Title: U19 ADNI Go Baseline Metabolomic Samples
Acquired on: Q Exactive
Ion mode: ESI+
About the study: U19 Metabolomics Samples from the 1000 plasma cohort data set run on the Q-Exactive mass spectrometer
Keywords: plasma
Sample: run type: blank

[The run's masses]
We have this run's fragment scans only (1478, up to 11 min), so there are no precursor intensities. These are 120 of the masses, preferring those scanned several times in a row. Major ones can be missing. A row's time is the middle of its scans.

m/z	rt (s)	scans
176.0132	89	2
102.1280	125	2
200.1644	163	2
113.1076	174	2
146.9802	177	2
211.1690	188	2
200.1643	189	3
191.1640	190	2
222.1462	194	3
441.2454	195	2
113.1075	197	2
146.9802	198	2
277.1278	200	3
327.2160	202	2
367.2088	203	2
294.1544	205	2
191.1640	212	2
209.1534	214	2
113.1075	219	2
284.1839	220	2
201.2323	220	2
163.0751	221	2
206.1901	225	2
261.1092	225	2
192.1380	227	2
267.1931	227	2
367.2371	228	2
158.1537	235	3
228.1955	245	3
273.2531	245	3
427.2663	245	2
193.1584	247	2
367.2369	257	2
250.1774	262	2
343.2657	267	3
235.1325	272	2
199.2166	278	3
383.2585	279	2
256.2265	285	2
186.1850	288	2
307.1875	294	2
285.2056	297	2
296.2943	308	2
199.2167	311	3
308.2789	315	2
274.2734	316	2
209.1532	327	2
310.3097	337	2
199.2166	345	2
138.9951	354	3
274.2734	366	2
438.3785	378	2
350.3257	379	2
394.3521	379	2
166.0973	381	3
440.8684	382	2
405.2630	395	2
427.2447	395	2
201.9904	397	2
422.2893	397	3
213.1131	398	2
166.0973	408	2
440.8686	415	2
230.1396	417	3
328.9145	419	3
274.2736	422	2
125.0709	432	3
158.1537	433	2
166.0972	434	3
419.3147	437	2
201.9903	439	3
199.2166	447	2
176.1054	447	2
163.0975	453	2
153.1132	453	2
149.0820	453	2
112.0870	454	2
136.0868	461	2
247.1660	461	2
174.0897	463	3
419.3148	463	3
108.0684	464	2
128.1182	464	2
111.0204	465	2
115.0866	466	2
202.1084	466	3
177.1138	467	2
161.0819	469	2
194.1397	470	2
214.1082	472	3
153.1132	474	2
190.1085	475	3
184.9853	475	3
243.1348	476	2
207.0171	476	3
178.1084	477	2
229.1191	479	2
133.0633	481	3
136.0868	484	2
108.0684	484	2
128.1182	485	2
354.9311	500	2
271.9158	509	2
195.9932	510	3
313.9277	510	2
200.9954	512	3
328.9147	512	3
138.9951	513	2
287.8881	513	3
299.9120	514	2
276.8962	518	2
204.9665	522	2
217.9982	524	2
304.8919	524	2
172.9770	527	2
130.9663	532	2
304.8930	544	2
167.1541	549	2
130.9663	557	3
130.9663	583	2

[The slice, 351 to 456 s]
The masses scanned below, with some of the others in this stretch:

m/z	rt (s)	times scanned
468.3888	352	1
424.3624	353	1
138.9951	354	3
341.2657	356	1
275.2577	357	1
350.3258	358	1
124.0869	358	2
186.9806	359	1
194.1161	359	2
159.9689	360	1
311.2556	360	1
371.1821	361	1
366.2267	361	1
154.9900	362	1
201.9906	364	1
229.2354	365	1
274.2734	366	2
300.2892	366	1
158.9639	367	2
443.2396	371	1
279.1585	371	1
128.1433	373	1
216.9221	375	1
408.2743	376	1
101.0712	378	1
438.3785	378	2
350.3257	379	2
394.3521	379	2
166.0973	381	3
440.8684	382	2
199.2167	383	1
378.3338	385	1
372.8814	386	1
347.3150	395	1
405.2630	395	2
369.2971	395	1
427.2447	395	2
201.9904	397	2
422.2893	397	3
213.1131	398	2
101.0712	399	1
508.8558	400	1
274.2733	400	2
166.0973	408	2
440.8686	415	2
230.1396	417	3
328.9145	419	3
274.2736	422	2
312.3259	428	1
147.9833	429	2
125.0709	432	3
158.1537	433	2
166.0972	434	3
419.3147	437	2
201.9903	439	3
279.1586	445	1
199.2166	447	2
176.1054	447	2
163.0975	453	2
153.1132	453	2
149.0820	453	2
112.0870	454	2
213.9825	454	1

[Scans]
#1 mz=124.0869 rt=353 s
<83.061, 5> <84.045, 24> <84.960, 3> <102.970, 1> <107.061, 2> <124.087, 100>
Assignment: Tentative composition C6H10N3+.

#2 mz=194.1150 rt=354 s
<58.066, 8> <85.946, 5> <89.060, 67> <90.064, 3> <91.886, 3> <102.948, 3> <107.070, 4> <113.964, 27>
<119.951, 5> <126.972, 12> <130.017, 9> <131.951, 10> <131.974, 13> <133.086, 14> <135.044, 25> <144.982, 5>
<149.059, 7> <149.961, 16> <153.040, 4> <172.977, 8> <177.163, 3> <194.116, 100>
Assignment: Reads as inorganic or metal-containing ion. This scan alone may not settle the call.

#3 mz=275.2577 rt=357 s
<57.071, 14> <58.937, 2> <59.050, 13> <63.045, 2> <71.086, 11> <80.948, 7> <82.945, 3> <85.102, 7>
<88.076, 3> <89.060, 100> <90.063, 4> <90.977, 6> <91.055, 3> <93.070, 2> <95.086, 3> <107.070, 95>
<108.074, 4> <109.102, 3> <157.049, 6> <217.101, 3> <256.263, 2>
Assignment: [M+H]+ of C16H34O3; a weak lead is 2-(2-dodecoxyethoxy)ethanol, CCCCCCCCCCCCOCCOCCO or something close to it.
Annotated peaks:
- 57.071 = C4H9+
- 59.050 = C3H7O+
- 71.086 = C5H11+
- 85.102 = C6H13+
- 107.070 = C4H11O3+

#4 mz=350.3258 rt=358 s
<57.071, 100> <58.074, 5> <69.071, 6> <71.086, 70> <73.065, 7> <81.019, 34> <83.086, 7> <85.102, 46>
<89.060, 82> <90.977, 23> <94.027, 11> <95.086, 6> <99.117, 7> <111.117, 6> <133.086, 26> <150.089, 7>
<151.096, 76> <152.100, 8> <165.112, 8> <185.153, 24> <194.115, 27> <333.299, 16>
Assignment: [M+NH4]+ of C19H40O4; a weak lead is 2-[2-(2-tridecoxyethoxy)ethoxy]ethanol, CCCCCCCCCCCCCOCCOCCOCCO or something close to it. Class: Organooxygen compounds.
Annotated peaks:
- 57.071 = C4H9+
- 69.071 = C5H9+
- 71.086 = C5H11+
- 73.065 = C4H9O+
- 83.086 = C6H11+
- 85.102 = C6H13+
- 95.086 = C7H11+
- 99.117 = C7H15+
- 111.117 = C8H15+
- 151.096 = C6H15O4+
- 165.112 = C7H17O4+
- 185.153 = C11H21O2+
- 333.299 = C19H41O4+

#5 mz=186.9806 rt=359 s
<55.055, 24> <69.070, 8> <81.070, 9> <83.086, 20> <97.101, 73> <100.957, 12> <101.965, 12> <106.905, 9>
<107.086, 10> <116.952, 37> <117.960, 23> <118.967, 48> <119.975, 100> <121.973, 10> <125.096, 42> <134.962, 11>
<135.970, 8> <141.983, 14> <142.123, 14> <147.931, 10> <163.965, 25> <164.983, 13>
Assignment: Reads as inorganic or metal-containing ion.

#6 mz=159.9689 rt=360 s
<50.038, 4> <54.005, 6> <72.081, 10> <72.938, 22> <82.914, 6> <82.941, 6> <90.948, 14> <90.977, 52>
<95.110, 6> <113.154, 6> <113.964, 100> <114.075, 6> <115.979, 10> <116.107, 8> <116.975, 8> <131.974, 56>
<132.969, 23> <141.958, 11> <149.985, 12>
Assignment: Reads as inorganic or metal-containing ion.

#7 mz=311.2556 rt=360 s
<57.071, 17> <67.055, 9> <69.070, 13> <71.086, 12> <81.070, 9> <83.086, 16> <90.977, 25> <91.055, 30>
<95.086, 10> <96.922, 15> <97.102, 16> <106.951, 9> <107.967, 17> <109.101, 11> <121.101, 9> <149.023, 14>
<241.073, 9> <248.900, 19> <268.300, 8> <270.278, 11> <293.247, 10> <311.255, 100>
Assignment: Tentative composition C17H36NaO3+. This ion alone may not settle the call.

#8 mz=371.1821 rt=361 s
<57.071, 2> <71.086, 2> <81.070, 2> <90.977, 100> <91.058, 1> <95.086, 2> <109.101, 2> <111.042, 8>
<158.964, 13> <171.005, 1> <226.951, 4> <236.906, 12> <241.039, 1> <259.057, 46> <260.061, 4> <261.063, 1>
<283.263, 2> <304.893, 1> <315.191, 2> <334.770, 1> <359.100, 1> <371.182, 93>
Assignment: Ion formula C20H28NaO5+; adduct and structure open. This ion alone may not settle the call.

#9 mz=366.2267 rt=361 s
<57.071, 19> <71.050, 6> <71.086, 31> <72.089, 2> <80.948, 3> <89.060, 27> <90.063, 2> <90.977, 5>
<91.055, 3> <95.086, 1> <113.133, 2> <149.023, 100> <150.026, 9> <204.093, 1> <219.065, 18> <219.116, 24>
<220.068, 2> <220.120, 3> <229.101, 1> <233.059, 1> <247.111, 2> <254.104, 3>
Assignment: C20H32NO5+; most likely C20H28O5 as [M+NH4]+. No structure assigned.
Annotated peaks:
- 57.071 = C4H9+
- 71.050 = C4H7O+
- 71.086 = C5H11+
- 149.023 = C8H5O3+
- 219.116 = C17H15+

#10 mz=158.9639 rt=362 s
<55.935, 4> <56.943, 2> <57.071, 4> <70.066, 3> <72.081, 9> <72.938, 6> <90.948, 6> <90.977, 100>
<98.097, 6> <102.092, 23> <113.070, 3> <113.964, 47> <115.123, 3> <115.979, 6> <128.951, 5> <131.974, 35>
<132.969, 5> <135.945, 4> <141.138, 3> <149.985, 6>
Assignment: Reads as salt cluster ion.

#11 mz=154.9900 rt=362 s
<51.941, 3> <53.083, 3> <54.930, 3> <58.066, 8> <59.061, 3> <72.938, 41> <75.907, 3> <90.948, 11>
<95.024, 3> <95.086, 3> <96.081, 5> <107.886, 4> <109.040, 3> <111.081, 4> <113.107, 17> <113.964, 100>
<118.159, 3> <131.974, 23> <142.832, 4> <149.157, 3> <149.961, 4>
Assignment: Reads as inorganic or metal-containing ion.

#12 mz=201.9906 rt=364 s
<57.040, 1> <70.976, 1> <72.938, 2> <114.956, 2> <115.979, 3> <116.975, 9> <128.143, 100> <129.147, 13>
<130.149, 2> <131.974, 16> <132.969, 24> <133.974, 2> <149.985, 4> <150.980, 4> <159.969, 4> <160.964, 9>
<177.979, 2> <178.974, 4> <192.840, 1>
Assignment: Reads as inorganic or metal-containing ion.

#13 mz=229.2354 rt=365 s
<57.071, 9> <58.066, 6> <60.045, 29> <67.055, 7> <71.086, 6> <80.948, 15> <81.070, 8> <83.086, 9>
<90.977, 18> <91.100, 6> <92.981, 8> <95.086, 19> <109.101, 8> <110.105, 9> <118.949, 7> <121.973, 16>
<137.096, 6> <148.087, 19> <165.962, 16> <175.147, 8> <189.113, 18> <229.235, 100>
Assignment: Tentative composition C14H30NO+. The selected precursor is its M+1 isotope peak.

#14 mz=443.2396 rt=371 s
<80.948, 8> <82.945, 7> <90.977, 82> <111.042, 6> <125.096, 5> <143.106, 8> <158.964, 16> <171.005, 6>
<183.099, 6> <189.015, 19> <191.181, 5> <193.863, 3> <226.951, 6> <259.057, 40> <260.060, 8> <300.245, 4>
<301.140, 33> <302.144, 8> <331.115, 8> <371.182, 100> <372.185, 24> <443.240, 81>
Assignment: C24H36NaO6+; most likely C24H36O6 as [M+Na]+. No structure assigned.

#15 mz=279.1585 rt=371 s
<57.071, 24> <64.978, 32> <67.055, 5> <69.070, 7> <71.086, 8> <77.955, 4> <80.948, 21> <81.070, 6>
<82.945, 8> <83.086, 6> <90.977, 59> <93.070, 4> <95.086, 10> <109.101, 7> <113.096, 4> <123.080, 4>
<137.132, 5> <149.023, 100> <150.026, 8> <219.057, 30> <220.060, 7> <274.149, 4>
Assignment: C16H23O4+; most likely C16H22O4 as [M+H]+. No structure assigned.

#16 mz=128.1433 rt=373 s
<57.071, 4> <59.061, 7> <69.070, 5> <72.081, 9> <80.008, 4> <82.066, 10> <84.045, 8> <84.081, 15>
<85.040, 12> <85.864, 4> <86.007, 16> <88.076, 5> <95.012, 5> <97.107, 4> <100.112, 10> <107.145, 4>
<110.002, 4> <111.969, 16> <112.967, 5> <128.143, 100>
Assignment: Tentative composition C8H18N+. This spectrum alone may not be enough to confirm it.

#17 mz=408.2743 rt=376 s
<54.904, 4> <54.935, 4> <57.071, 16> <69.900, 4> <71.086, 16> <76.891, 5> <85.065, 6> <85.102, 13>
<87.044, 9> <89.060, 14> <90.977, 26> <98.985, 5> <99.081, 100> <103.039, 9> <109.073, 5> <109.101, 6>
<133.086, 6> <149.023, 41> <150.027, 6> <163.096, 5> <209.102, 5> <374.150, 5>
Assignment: Tentative composition C23H38NO5+.
Annotated peaks:
- 57.071 = C4H9+
- 71.086 = C5H11+
- 85.065 = C5H9O+
- 85.102 = C6H13+
- 87.044 = C4H7O2+
- 99.081 = C6H11O+
- 103.039 = C4H7O3+
- 109.101 = C8H13+
- 149.023 = C8H5O3+
- 163.096 = C7H15O4+

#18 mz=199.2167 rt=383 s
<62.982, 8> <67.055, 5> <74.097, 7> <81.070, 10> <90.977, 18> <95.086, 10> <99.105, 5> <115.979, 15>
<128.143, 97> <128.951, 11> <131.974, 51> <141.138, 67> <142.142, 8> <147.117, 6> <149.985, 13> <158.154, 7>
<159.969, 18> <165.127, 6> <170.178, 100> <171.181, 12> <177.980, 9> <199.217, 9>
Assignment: Tentative composition C12H27N2+.
Annotated peaks:
- 67.055 = C5H7+
- 74.097 = C4H12N+
- 81.070 = C6H9+
- 95.086 = C7H11+
- 128.143 = C8H18N+
- 141.138 = C8H17N2+
- 199.217 = precursor

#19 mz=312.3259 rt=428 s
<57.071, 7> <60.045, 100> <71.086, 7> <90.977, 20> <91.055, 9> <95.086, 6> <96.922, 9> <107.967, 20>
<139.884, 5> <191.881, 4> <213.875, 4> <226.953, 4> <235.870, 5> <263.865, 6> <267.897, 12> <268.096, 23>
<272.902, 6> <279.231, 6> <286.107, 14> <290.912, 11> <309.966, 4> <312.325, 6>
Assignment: Tentative composition C20H42NO+.
Annotated peaks:
- 57.071 = C4H9+
- 60.045 = C2H6NO+
- 71.086 = C5H11+
- 95.086 = C7H11+
- 312.325 = precursor

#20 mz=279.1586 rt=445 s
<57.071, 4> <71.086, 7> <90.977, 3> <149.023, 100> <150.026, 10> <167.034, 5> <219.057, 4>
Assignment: Tentatively MEHP, CCCCC(CC)COC(=O)c1ccccc1C(=O)O (C16H22O4, [M+H]+).
Chance of each structure for C16H22O4 [M+H]+:
- MEHP, CCCCC(CC)COC(=O)c1ccccc1C(=O)O 65%
- Octyl hydrogen phthalate, CCCCCCCCOC(=O)c1ccccc1C(=O)O 4%
- something else 31%
Annotated peaks:
- 57.071 = C4H9+
- 71.086 = C5H11+
- 149.023 = C8H5O3+
- 167.034 = C8H7O4+

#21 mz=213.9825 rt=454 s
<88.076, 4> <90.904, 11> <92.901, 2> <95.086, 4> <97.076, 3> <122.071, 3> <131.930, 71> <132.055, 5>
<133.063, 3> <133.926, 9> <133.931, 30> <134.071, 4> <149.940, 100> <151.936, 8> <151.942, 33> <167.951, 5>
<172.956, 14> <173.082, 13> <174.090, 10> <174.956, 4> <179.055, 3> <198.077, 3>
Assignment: Reads as inorganic or metal-containing ion.

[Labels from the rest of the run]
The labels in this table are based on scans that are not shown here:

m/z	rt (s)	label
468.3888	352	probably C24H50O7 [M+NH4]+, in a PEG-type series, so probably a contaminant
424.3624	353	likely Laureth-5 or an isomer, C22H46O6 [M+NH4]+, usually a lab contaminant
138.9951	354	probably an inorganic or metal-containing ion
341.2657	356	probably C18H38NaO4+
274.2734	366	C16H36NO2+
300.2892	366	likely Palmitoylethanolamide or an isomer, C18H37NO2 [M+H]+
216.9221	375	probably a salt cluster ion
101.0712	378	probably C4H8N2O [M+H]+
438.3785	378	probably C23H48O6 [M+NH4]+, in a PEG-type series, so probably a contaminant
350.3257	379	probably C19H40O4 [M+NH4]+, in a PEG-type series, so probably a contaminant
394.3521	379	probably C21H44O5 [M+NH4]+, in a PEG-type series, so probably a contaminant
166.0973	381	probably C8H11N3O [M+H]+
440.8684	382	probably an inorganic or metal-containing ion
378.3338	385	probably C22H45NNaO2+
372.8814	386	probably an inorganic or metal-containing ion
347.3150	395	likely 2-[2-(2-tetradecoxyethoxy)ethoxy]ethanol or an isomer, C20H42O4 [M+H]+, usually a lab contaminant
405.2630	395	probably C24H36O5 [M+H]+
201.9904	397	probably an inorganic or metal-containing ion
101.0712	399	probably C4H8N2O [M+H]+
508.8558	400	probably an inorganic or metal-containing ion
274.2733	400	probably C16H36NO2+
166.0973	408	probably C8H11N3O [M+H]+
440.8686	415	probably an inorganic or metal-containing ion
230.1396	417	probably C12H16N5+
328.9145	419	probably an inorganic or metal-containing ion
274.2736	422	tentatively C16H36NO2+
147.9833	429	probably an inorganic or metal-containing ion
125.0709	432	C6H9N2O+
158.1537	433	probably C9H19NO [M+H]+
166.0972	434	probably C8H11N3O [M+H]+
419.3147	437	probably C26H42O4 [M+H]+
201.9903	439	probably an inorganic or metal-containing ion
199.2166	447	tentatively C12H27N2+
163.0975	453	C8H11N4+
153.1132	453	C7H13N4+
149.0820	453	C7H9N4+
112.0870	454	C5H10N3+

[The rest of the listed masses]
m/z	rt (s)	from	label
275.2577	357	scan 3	tentatively 2-(2-dodecoxyethoxy)ethanol or an isomer, C16H34O3 [M+H]+, usually a lab contaminant
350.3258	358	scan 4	tentatively 2-[2-(2-tridecoxyethoxy)ethoxy]ethanol or an isomer, C19H40O4 [M+NH4]+, usually a lab contaminant
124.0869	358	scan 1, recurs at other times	tentatively C6H10N3+ (perhaps background, or a peak's tail)
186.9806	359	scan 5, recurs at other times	probably an inorganic or metal-containing ion (perhaps background, or a peak's tail)
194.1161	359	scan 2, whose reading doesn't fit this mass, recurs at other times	unassigned (perhaps background, or a peak's tail)
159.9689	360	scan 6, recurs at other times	probably an inorganic or metal-containing ion (perhaps background, or a peak's tail)
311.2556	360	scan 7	tentatively C17H36NaO3+
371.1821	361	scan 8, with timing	probably [M+Na]+ of the molecule that gives 366.2267 (C20H28O5)
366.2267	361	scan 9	probably C20H28O5 [M+NH4]+
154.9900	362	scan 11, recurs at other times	probably an inorganic or metal-containing ion (perhaps background, or a peak's tail)
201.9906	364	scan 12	probably an inorganic or metal-containing ion
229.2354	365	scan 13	perhaps an isotope peak of C14H30NO+
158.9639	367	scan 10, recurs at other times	probably a salt cluster ion (perhaps background, or a peak's tail)
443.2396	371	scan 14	probably C24H36O6 [M+Na]+
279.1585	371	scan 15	probably C16H22O4 [M+H]+
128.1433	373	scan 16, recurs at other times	tentatively C8H18N+ (perhaps background, or a peak's tail)
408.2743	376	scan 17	tentatively C23H38NO5+
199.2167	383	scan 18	tentatively C12H27N2+
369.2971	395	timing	probably [M+Na]+ of the molecule that gives 347.3150 (likely 2-[2-(2-tetradecoxyethoxy)ethoxy]ethanol or an isomer), usually a lab contaminant
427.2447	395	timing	probably [M+Na]+ of the molecule that gives 405.2630 (C24H36O5)
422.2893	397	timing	probably [M+NH4]+ of the molecule that gives 405.2630 (C24H36O5)
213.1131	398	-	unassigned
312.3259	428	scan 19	tentatively C20H42NO+
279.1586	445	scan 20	tentatively MEHP, C16H22O4 [M+H]+, usually a lab contaminant
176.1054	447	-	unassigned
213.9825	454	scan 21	probably an inorganic or metal-containing ion

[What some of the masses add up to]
- At 361 s, 2 masses probably come from one molecule, C20H28O5: 366.2267 [M+NH4]+ and 371.1821 [M+Na]+.
- At 395 s, 2 masses probably come from one molecule, likely 2-[2-(2-tetradecoxyethoxy)ethoxy]ethanol or an isomer (C20H42O4), usually a lab contaminant: 347.3150 [M+H]+ and 369.2971 [M+Na]+.
- At 395 s, 3 masses probably come from one molecule, C24H36O5: 405.2630 [M+H]+, 427.2447 [M+Na]+ and 422.2893 [M+NH4]+.